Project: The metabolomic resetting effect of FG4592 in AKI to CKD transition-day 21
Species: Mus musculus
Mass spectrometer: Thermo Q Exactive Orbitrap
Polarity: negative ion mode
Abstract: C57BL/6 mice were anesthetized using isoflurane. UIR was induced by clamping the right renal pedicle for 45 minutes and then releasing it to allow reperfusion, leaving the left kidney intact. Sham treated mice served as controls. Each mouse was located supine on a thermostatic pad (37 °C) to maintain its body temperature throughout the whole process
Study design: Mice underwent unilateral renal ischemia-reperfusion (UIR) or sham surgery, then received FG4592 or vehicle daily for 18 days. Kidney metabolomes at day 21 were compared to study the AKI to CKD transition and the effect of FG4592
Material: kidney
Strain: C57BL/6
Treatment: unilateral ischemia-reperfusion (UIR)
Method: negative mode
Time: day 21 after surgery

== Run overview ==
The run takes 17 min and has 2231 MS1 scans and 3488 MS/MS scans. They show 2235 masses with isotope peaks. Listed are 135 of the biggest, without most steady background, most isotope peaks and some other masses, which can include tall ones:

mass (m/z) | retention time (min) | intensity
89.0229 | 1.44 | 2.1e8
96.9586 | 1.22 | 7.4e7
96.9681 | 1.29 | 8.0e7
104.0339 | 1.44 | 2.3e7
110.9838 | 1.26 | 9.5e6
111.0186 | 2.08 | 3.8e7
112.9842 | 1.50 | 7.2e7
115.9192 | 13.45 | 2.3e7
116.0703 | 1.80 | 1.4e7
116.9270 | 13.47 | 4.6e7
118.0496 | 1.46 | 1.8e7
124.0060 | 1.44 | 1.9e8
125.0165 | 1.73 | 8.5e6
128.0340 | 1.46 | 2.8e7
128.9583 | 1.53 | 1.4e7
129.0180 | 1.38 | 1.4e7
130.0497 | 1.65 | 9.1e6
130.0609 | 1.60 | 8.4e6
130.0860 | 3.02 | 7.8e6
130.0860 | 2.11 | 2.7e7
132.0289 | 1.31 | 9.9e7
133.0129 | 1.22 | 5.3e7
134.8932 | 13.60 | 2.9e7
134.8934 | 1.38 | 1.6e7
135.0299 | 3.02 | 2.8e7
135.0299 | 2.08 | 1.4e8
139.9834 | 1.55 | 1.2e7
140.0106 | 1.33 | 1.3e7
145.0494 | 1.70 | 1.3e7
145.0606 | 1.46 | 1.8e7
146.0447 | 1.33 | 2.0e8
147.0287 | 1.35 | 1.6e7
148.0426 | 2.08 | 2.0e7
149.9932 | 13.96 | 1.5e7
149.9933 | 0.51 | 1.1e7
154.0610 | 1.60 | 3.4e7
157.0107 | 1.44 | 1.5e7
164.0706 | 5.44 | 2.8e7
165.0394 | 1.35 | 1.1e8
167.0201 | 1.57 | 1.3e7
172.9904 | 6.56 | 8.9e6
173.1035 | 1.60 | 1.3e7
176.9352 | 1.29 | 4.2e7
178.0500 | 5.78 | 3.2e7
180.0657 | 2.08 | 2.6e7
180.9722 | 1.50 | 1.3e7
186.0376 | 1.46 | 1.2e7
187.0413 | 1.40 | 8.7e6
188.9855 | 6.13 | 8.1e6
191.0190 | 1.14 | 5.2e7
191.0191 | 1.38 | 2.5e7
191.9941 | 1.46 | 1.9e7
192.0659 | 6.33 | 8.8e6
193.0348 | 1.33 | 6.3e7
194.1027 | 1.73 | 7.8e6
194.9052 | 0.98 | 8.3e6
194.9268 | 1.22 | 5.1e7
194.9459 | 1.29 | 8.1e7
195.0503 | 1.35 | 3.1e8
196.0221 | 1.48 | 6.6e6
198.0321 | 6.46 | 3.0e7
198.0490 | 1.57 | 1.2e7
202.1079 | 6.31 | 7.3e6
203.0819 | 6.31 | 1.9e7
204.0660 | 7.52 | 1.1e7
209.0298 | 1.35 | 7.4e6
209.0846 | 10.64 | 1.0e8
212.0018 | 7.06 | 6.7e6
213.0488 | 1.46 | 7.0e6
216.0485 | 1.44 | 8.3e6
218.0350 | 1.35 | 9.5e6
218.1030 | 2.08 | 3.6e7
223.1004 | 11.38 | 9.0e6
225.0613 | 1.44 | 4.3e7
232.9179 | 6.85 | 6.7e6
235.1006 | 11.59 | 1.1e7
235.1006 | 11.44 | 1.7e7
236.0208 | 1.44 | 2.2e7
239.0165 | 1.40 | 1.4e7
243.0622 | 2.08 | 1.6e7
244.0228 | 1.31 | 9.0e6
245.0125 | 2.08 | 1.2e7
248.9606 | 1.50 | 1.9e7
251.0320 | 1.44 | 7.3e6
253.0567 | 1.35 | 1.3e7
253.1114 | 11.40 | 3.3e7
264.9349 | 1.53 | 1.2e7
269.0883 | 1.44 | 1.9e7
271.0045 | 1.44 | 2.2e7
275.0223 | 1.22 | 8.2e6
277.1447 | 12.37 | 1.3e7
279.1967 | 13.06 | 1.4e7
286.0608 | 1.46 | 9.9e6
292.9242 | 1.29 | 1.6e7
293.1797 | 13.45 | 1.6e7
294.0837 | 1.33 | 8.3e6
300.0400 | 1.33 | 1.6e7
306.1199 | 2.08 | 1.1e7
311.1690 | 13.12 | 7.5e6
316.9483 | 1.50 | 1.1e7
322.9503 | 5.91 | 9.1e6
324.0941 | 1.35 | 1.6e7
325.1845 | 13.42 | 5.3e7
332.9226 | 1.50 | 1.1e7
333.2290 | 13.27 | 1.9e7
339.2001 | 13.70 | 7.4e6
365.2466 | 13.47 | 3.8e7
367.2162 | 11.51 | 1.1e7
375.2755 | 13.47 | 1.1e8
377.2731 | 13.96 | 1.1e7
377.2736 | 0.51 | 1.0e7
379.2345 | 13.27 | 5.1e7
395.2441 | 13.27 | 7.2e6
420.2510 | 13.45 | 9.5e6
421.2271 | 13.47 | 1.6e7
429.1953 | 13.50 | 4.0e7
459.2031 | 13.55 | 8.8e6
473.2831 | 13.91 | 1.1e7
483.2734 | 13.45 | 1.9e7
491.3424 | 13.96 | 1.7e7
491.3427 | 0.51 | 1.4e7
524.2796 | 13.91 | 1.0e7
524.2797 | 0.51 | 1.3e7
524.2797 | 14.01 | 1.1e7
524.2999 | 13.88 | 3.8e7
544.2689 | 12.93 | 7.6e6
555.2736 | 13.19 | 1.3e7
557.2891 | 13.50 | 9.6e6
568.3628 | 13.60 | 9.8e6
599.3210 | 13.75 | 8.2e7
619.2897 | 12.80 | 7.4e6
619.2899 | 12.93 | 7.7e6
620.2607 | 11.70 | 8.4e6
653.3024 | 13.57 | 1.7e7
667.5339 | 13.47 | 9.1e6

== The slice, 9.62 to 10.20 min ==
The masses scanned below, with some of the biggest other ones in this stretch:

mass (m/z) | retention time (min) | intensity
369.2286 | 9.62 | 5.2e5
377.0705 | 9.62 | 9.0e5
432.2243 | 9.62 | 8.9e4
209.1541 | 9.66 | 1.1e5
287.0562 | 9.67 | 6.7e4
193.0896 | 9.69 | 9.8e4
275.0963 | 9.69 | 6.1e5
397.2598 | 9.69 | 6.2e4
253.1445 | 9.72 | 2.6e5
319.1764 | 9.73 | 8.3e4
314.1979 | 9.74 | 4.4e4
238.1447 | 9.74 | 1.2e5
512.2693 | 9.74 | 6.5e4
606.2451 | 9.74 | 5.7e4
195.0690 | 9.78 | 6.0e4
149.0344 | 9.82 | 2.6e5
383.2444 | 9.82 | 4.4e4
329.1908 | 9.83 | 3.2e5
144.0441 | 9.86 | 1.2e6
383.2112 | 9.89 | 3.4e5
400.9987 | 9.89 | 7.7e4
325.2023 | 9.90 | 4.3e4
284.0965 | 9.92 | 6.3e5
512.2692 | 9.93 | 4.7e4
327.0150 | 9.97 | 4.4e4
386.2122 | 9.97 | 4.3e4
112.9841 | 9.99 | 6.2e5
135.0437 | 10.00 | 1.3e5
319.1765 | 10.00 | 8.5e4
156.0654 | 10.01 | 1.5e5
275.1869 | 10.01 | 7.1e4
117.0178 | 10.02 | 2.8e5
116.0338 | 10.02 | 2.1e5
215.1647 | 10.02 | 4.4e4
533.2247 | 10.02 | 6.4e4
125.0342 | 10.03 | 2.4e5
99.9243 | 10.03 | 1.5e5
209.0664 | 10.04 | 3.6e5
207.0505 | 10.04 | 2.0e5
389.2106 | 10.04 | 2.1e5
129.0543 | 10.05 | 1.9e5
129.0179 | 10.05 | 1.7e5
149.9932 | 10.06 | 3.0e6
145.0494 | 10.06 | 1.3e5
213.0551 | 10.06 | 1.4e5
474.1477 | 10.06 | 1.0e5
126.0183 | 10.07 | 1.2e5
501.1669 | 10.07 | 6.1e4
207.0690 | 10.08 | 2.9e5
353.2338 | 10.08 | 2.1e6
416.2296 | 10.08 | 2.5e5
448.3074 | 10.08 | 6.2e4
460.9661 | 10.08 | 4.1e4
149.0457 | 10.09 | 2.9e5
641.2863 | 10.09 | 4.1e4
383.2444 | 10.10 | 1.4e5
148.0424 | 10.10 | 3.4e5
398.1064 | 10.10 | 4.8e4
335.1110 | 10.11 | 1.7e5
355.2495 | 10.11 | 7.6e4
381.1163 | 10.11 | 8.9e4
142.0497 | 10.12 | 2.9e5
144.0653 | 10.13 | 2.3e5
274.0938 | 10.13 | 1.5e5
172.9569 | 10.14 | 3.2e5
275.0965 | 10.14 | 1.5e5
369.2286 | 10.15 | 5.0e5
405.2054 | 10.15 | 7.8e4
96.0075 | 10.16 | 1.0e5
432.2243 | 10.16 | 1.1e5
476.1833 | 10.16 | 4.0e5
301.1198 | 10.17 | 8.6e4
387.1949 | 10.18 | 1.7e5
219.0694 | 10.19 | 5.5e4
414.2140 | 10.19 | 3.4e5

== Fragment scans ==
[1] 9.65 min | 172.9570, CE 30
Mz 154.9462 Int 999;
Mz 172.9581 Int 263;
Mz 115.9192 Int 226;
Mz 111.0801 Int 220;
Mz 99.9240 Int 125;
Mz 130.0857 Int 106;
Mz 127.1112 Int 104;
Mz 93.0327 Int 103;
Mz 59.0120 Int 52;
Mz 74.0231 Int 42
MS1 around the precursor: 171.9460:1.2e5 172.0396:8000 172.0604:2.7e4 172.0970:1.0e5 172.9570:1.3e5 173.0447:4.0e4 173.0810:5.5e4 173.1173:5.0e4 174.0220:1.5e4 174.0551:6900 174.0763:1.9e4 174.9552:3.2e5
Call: Mass differences fit H2O to 154.9462. The spectrum may be mixed.

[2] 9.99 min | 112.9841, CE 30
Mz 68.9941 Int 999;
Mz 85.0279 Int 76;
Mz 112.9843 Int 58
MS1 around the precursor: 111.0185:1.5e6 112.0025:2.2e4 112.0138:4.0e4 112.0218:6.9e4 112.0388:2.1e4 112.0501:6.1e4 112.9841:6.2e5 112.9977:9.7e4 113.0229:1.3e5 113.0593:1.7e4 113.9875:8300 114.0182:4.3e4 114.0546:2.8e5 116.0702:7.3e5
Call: [M-H]- of C2HF3O2, probably Trifluoroacetic acid, O=C(O)C(F)(F)F.
Peak assignments: 68.9941 CF3- (loss of CO2) | 112.9843 C2F3O2- (precursor)
Candidates for C2HF3O2 [M-H]-, with the chance of each: Trifluoroacetic acid, O=C(O)C(F)(F)F: 81% | not listed: 19%

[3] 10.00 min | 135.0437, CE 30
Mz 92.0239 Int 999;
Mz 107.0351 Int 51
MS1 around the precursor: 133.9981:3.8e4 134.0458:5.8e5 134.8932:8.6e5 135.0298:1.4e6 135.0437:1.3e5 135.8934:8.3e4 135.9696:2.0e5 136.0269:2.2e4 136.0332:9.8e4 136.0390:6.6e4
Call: Ion C8H7O2-, likely [M-H]- of C8H8O2; structure open. The spectrum may be mixed.

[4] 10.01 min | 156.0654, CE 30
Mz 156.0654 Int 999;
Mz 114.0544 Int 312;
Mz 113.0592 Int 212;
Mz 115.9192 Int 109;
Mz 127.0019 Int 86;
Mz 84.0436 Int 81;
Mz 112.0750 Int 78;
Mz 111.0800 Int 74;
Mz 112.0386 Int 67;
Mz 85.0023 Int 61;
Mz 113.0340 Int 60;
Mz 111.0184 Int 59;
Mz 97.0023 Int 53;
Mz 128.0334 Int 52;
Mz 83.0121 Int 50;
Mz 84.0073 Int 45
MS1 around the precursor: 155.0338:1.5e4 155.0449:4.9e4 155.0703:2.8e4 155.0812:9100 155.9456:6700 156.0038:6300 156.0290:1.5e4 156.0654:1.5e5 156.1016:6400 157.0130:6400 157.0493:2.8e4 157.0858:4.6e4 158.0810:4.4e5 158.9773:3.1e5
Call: Tentative composition C7H10NO3-.
Peak assignments: 83.0121 C4H3O2- (loss of C3H7NO) | 84.0073 C3H2NO2- (loss of C4H8O) | 84.0436 C4H6NO- (loss of C3H4O2) | 112.0386 C5H6NO2- (loss of C2H4O) | 112.0750 C6H10NO- (loss of CO2) | 113.0592 C6H9O2- (loss of HNCO) | 114.0544 C5H8NO2- (loss of C2H2O) | 128.0334 C5H6NO3- (loss of C2H4) | 156.0654 C7H10NO3- (precursor)

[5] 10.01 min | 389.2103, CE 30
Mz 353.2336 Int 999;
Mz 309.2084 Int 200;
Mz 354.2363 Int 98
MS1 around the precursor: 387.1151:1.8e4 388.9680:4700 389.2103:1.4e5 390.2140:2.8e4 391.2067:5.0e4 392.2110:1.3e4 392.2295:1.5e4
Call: Mass differences fit HCl to 353.2336. Tentative formulas, best first: C21H30ClN4O-, score 0.12.

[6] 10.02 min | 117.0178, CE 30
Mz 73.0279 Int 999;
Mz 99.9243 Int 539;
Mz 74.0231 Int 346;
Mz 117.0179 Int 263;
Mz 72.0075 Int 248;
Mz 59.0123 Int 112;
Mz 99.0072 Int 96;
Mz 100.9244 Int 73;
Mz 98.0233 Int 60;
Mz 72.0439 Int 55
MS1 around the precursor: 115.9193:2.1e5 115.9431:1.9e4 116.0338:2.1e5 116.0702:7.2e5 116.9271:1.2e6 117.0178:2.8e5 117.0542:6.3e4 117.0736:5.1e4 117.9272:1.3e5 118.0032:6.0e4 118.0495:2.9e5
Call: Mass differences fit CO2 to 73.0279. Small ions: 73.0279 C3H5O2-, 72.0075 C2H2NO2-, 59.0123 C2H3O2-. The spectrum may be mixed.

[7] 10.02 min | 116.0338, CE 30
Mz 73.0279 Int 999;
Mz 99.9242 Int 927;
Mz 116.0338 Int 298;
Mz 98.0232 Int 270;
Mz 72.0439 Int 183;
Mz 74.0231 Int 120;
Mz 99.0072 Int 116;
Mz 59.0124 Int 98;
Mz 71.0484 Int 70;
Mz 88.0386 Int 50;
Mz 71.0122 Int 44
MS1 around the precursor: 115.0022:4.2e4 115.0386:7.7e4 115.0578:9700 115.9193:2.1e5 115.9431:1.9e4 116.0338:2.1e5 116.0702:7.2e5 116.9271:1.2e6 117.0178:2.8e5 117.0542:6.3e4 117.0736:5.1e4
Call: Ion C4H6NO3-, likely [M-H]- of C4H7NO3; structure open. A better scan would help confirm this. The spectrum may be mixed.
Peak assignments: 59.0124 C2H3O2- (loss of C2H3NO) | 71.0122 C3H3O2- (loss of CH3NO) | 72.0439 C3H6NO- (loss of CO2) | 73.0279 C3H5O2- (loss of HNCO) | 74.0231 C2H4NO2- (loss of C2H2O) | 88.0386 C3H6NO2- (loss of CO) | 98.0232 C4H4NO2- (loss of H2O) | 99.0072 C4H3O3- (loss of NH3) | 116.0338 C4H6NO3- (precursor)
Candidates for C4H7NO3 [M-H]-, with the chance of each: Succinamic acid, NC(=O)CCC(=O)O: 44% | 3-amino-2-methyl-3-oxopropanoic acid, CC(C(N)=O)C(=O)O: 5% | not listed: 51%

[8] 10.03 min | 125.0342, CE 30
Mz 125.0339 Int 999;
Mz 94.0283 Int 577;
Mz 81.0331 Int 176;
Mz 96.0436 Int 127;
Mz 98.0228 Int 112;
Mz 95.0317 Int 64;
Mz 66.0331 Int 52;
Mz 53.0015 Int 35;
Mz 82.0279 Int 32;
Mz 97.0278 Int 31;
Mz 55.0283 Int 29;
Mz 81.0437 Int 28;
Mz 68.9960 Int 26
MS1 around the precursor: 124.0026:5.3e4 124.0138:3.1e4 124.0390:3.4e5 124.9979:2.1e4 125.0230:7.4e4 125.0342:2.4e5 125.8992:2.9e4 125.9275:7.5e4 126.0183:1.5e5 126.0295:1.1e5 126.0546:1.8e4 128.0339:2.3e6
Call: Ion C5H5N2O2-, likely [M-H]- of C5H6N2O2; structure open.

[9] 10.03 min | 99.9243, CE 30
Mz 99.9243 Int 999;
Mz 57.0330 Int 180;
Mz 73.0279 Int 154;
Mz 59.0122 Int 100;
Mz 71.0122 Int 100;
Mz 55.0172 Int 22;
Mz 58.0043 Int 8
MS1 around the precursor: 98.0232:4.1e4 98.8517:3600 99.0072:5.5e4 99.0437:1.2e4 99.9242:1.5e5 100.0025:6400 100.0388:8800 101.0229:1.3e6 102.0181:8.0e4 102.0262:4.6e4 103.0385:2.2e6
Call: No confident match or formula.

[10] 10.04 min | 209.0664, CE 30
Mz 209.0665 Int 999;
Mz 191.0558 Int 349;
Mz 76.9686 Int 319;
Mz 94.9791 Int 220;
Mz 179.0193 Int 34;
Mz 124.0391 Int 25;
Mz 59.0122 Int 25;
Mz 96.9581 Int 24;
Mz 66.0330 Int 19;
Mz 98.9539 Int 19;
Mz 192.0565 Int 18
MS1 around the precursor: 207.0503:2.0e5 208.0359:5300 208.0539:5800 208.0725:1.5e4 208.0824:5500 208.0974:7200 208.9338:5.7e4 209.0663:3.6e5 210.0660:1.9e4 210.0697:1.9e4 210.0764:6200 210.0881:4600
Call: Tentative composition C8H15O4S-. What was isolated is the M+2 isotope of that ion.

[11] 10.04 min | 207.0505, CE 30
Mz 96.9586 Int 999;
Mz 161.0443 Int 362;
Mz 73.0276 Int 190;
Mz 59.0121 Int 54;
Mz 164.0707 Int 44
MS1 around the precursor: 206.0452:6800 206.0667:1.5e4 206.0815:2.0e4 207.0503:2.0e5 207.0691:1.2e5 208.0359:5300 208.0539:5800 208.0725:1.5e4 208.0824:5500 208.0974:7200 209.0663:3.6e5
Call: The ion is C7H11O7-.

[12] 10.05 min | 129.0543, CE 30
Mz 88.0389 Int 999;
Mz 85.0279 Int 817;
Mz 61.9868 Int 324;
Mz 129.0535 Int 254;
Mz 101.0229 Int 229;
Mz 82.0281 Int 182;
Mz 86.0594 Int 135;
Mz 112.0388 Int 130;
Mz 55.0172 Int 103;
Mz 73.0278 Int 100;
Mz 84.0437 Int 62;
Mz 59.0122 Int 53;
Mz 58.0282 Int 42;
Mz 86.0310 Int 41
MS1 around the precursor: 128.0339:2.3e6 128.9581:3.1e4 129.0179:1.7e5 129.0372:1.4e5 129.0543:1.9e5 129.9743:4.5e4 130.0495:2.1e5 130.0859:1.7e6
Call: Small ions: 88.0389 C3H6NO2-, 73.0278 C3H5O2-, 59.0122 C2H3O2-, 55.0172 C3H3O-. The spectrum may be mixed.

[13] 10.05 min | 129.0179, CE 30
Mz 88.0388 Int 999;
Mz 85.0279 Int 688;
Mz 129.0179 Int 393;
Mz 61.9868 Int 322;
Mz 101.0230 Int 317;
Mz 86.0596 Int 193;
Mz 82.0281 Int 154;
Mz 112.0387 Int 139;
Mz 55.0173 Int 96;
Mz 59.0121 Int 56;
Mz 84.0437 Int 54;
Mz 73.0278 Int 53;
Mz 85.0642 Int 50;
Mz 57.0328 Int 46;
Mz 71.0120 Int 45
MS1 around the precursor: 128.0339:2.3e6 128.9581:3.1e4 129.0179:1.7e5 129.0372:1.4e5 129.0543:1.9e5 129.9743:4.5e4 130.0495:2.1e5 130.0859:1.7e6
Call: Tentative composition C5H5O4-. Possibly formed in the source. The spectrum may be mixed.

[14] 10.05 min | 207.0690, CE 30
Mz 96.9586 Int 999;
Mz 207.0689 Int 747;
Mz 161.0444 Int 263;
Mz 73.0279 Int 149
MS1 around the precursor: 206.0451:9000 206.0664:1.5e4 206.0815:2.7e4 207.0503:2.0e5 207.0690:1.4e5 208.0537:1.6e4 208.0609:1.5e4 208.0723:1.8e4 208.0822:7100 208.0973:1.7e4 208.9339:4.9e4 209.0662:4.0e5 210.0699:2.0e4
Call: Ion C8H15O4S-, likely [M-H]- of C8H16O4S; structure open. The spectrum may be mixed.
Peak assignments: 73.0279 C3H5O2- (loss of C5H10O2S) | 96.9586 HO4S- (loss of C8H14) | 207.0689 C8H15O4S- (precursor)

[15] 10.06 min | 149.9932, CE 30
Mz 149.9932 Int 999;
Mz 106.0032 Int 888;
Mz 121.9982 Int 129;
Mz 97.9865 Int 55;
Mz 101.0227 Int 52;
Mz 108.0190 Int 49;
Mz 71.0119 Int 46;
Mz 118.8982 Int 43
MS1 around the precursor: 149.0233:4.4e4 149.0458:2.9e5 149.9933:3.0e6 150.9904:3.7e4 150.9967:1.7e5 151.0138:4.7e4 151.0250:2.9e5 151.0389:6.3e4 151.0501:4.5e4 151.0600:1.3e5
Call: Ion C5N3O3-, likely [M-H]- of C5HN3O3; structure open.
Peak assignments: 106.0032 C4N3O- (loss of CO2) | 121.9982 C4N3O2- (loss of CO) | 149.9932 C5N3O3- (precursor)
Candidates for C5HN3O3 [M-H]-, with the chance of each: [1,3]oxazolo[5,4-d]pyrimidine-2,5-dione, O=C1N=CC2=NC(=O)OC2=N1: 6% | [1,2]oxazolo[3,4-d]pyridazine-3,7-dione, O=C1N=NC=C2C(=O)ON=C12: 5% | not listed: 89%

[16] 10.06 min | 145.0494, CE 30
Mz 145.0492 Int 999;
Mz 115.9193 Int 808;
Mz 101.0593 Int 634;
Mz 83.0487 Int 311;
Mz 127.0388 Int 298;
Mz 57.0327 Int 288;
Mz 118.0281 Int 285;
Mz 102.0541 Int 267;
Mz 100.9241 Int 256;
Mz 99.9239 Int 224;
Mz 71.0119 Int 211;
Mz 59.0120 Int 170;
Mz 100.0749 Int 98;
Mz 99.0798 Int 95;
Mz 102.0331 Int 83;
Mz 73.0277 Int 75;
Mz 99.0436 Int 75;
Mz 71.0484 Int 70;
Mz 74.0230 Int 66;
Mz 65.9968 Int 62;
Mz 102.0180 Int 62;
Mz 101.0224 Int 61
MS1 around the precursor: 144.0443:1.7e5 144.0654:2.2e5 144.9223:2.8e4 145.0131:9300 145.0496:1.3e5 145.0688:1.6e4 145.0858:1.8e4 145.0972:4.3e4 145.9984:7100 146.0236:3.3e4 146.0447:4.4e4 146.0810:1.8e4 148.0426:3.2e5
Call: Tentative composition C6H9O4-.

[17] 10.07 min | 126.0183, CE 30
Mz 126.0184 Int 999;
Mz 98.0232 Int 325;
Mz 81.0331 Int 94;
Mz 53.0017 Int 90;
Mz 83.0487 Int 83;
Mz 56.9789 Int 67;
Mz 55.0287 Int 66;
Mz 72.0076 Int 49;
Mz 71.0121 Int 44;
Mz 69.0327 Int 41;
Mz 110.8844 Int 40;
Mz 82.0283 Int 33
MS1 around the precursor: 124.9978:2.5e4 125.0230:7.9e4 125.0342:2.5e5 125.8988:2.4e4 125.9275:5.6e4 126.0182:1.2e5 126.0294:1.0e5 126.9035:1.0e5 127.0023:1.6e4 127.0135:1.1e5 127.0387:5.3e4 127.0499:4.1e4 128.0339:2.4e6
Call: Ion C5H4NO3-, likely [M-H]- of C5H5NO3; structure open. The spectrum may be mixed.
Peak assignments: 53.0017 C3HO- (loss of C2H3NO2) | 71.0121 C3H3O2- (loss of C2HNO) | 72.0076 C2H2NO2- (loss of C3H2O) | 82.0283 C4H4NO- (loss of CO2) | 98.0232 C4H4NO2- (loss of CO) | 126.0184 C5H4NO3- (precursor)

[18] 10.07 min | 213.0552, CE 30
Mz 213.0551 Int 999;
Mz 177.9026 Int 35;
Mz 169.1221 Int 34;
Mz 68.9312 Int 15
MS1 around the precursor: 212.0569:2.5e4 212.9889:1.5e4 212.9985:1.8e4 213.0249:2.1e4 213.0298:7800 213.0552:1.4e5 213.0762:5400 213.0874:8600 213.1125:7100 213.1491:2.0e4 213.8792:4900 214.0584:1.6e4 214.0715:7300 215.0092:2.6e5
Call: Tentative composition C13H9O3-.

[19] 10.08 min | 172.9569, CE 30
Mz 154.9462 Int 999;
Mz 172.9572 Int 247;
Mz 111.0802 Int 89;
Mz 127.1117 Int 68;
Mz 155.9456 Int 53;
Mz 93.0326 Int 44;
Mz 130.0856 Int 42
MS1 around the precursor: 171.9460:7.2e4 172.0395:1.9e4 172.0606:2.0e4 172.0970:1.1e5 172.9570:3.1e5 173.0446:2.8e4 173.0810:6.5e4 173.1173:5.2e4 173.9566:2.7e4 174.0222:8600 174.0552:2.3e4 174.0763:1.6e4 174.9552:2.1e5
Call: Mass differences fit H2O to 154.9462. Tentative formulas, best first: C7H3Cl2O-, score 0.11.

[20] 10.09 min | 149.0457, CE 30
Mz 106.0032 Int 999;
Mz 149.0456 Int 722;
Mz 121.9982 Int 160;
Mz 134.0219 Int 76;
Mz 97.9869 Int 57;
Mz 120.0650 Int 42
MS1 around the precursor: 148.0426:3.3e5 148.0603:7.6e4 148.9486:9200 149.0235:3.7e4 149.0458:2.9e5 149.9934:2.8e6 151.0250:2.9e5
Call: Tentative composition C5H9O5-. This ion alone may not settle the call. Some main peaks are unassigned, so the spectrum may be mixed.

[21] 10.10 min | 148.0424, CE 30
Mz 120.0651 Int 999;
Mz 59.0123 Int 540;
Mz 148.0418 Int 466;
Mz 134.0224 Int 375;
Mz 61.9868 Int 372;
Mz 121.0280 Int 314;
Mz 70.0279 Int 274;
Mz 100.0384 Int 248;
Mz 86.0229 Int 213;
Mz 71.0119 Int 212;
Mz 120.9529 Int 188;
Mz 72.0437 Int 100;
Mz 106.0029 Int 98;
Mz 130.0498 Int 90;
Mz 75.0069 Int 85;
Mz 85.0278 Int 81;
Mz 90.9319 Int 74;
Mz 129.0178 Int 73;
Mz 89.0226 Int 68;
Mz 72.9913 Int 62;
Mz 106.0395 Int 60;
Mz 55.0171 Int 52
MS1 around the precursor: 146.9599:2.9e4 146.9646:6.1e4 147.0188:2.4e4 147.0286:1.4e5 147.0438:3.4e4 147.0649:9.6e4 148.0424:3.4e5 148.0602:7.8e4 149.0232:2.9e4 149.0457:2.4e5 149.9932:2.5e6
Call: Mass differences fit CH4S to 100.0384. Small ions: 86.0229 C3H4NO2-, 72.0437 C3H6NO-, 71.0119 C3H3O2-, 70.0279 C3H4NO-, 59.0123 C2H3O2-, 55.0171 C3H3O-.

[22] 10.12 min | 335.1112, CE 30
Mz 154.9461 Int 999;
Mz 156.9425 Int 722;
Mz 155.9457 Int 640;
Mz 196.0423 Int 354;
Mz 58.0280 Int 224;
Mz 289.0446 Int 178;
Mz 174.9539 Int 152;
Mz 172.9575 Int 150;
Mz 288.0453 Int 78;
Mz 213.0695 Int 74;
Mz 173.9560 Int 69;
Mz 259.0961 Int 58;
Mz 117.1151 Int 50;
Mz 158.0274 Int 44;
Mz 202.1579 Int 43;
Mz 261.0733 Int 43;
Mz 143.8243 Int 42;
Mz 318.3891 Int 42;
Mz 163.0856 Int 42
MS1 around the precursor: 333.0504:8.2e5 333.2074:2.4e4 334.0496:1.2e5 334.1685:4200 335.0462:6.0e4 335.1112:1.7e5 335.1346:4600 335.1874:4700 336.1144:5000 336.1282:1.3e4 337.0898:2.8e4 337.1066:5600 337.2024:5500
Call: Small ions: 117.1151 C4H13N4-, 58.0280 C2H4NO-.

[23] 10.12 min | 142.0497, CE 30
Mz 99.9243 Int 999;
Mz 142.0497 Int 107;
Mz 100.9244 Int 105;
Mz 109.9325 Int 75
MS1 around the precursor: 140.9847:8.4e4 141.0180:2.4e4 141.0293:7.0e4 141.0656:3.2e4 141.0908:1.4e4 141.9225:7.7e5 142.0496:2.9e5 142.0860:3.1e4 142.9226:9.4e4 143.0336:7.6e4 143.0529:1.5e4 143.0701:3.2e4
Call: Reads as inorganic or metal-containing ion. The spectrum may be mixed.

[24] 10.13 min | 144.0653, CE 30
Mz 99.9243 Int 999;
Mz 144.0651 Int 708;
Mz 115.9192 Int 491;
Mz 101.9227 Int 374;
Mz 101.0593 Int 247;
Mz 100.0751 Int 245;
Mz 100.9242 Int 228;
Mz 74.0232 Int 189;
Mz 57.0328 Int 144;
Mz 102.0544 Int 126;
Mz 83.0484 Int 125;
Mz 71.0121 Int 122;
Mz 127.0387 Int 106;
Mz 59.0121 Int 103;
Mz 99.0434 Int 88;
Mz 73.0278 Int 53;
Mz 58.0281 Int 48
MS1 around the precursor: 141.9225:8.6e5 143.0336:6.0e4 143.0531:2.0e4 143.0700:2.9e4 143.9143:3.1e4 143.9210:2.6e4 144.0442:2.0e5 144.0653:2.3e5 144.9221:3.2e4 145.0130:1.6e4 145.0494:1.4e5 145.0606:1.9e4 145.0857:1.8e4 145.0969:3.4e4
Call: Ion C6H10NO3-, likely [M-H]- of C6H11NO3; structure open. The spectrum may be mixed.

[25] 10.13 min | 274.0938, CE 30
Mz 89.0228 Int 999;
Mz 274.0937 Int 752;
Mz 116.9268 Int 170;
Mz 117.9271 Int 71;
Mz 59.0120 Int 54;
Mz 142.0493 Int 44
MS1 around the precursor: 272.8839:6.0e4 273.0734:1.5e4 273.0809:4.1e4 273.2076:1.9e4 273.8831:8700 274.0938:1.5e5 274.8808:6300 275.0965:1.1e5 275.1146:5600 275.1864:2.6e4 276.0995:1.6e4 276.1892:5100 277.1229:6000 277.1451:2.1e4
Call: Small ions: 89.0228 C3H5O3-, 59.0120 C2H3O2-. Possible markers: 89.0228 (lactate).

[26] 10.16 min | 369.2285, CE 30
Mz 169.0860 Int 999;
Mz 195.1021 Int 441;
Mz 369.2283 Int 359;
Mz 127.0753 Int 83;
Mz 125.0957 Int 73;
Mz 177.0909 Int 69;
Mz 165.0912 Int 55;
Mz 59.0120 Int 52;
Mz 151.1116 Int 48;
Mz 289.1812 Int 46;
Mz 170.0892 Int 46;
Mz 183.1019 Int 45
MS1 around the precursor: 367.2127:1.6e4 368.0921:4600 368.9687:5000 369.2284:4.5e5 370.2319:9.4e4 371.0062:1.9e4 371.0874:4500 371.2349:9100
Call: Neutral formula C20H34O6 ([M-H]-); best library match TXB2, SMILES CCCCCC(O)C=CC1OC(O)CC(O)C1CC=CCCCC(=O)O.
Peak assignments: 59.0120 C2H3O2- acetate or sugar cross-ring ion | 125.0957 C8H13O- (piece *C=CC(O)CCCCC) | 151.1116 C10H15O- | 169.0860 C9H13O3- | 177.0909 C11H13O2- (loss of C9H20O4) | 195.1021 C11H15O3- (loss of C9H18O3) | 289.1812 C18H25O3- | 369.2283 C20H33O6- (precursor)

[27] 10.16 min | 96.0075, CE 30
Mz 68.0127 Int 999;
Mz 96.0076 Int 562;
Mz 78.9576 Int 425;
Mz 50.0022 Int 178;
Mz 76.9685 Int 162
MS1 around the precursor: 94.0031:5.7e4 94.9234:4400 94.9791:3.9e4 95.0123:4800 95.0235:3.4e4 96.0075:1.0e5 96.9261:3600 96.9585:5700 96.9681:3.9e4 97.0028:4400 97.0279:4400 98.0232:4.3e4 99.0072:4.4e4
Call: Mass differences fit CO to 68.0127, CH2O2 to 50.0022. Small ions: 68.0127 C3H2NO-.

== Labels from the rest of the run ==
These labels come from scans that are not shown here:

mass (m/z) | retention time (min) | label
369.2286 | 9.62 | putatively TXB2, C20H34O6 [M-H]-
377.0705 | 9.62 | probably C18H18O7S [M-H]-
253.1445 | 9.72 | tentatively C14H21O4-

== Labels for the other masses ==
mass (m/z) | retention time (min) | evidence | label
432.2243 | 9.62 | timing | probably [M+NO3]- of the molecule that gives 369.2286 (putatively TXB2)
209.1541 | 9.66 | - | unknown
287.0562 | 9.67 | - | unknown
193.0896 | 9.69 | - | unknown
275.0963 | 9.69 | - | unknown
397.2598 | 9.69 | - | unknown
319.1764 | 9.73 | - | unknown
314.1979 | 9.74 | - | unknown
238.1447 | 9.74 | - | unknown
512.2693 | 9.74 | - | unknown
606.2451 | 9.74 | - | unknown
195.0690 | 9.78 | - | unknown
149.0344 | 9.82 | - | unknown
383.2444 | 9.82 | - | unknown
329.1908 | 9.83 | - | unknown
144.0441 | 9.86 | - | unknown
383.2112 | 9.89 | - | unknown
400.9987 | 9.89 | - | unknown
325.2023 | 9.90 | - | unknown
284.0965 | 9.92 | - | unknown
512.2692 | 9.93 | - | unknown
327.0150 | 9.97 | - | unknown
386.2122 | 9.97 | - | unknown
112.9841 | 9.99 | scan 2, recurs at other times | likely Trifluoroacetic acid, C2HF3O2 [M-H]-, usually a lab contaminant (perhaps background, or a peak's tail)
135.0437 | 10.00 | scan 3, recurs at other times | probably C8H8O2 [M-H]- (the spectrum may be mixed) (perhaps background, or a peak's tail)
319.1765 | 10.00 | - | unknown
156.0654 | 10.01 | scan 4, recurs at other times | tentatively C7H10NO3- (perhaps background, or a peak's tail)
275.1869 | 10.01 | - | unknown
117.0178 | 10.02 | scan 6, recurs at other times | unknown (perhaps background, or a peak's tail)
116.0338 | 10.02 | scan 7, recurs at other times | probably C4H7NO3 [M-H]- (the spectrum may be mixed) (perhaps background, or a peak's tail)
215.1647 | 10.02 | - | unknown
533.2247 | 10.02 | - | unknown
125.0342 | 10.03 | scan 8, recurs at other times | probably C5H6N2O2 [M-H]- (perhaps background, or a peak's tail)
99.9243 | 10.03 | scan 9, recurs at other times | unknown (perhaps background, or a peak's tail)
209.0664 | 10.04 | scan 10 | perhaps an isotope peak of C8H15O4S-
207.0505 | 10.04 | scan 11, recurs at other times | probably C7H11O7- (perhaps background, or a peak's tail)
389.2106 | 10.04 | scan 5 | unknown
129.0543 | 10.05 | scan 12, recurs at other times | unknown (perhaps background, or a peak's tail)
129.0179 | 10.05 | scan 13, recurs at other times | tentatively C5H5O4- (the spectrum may be mixed) (perhaps background, or a peak's tail)
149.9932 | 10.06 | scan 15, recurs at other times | probably C5HN3O3 [M-H]- (perhaps background, or a peak's tail)
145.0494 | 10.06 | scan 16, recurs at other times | tentatively C6H9O4- (perhaps background, or a peak's tail)
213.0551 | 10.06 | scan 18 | tentatively C13H9O3-
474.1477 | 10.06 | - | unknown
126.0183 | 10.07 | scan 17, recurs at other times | probably C5H5NO3 [M-H]- (the spectrum may be mixed) (perhaps background, or a peak's tail)
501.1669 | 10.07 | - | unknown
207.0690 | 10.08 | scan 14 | probably C8H16O4S [M-H]- (the spectrum may be mixed)
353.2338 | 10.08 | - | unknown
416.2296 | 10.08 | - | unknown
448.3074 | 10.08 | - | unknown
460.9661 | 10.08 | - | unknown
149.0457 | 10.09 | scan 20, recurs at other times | tentatively C5H9O5- (the spectrum may be mixed) (perhaps background, or a peak's tail)
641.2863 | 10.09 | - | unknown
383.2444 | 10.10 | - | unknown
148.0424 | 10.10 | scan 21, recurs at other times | unknown (perhaps background, or a peak's tail)
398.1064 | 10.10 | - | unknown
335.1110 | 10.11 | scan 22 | unknown
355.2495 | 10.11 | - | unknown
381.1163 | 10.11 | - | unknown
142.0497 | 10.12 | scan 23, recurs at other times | probably an inorganic or metal-containing ion (perhaps background, or a peak's tail)
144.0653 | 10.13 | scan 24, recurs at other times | probably C6H11NO3 [M-H]- (the spectrum may be mixed) (perhaps background, or a peak's tail)
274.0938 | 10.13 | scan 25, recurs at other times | unknown (perhaps background, or a peak's tail)
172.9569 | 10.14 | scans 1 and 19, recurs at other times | unknown (perhaps background, or a peak's tail)
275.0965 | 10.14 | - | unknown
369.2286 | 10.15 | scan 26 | putatively TXB2, C20H34O6 [M-H]-
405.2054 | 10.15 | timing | probably [M+Cl]- of the molecule that gives 369.2286 (putatively TXB2)
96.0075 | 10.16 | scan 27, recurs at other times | unknown (perhaps background, or a peak's tail)
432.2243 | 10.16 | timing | probably [M+NO3]- of the molecule that gives 369.2286 (putatively TXB2)
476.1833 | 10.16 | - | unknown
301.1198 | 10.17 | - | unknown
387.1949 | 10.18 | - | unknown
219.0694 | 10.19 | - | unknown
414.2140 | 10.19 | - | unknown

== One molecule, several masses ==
- At 9.62 min, 2 masses probably come from one molecule, putatively TXB2 (C20H34O6): 369.2286 [M-H]- and 432.2243 [M+NO3]-.
- At 10.15 min, 3 masses probably come from one molecule, putatively TXB2 (C20H34O6): 369.2286 [M-H]-, 405.2054 [M+Cl]- and 432.2243 [M+NO3]-.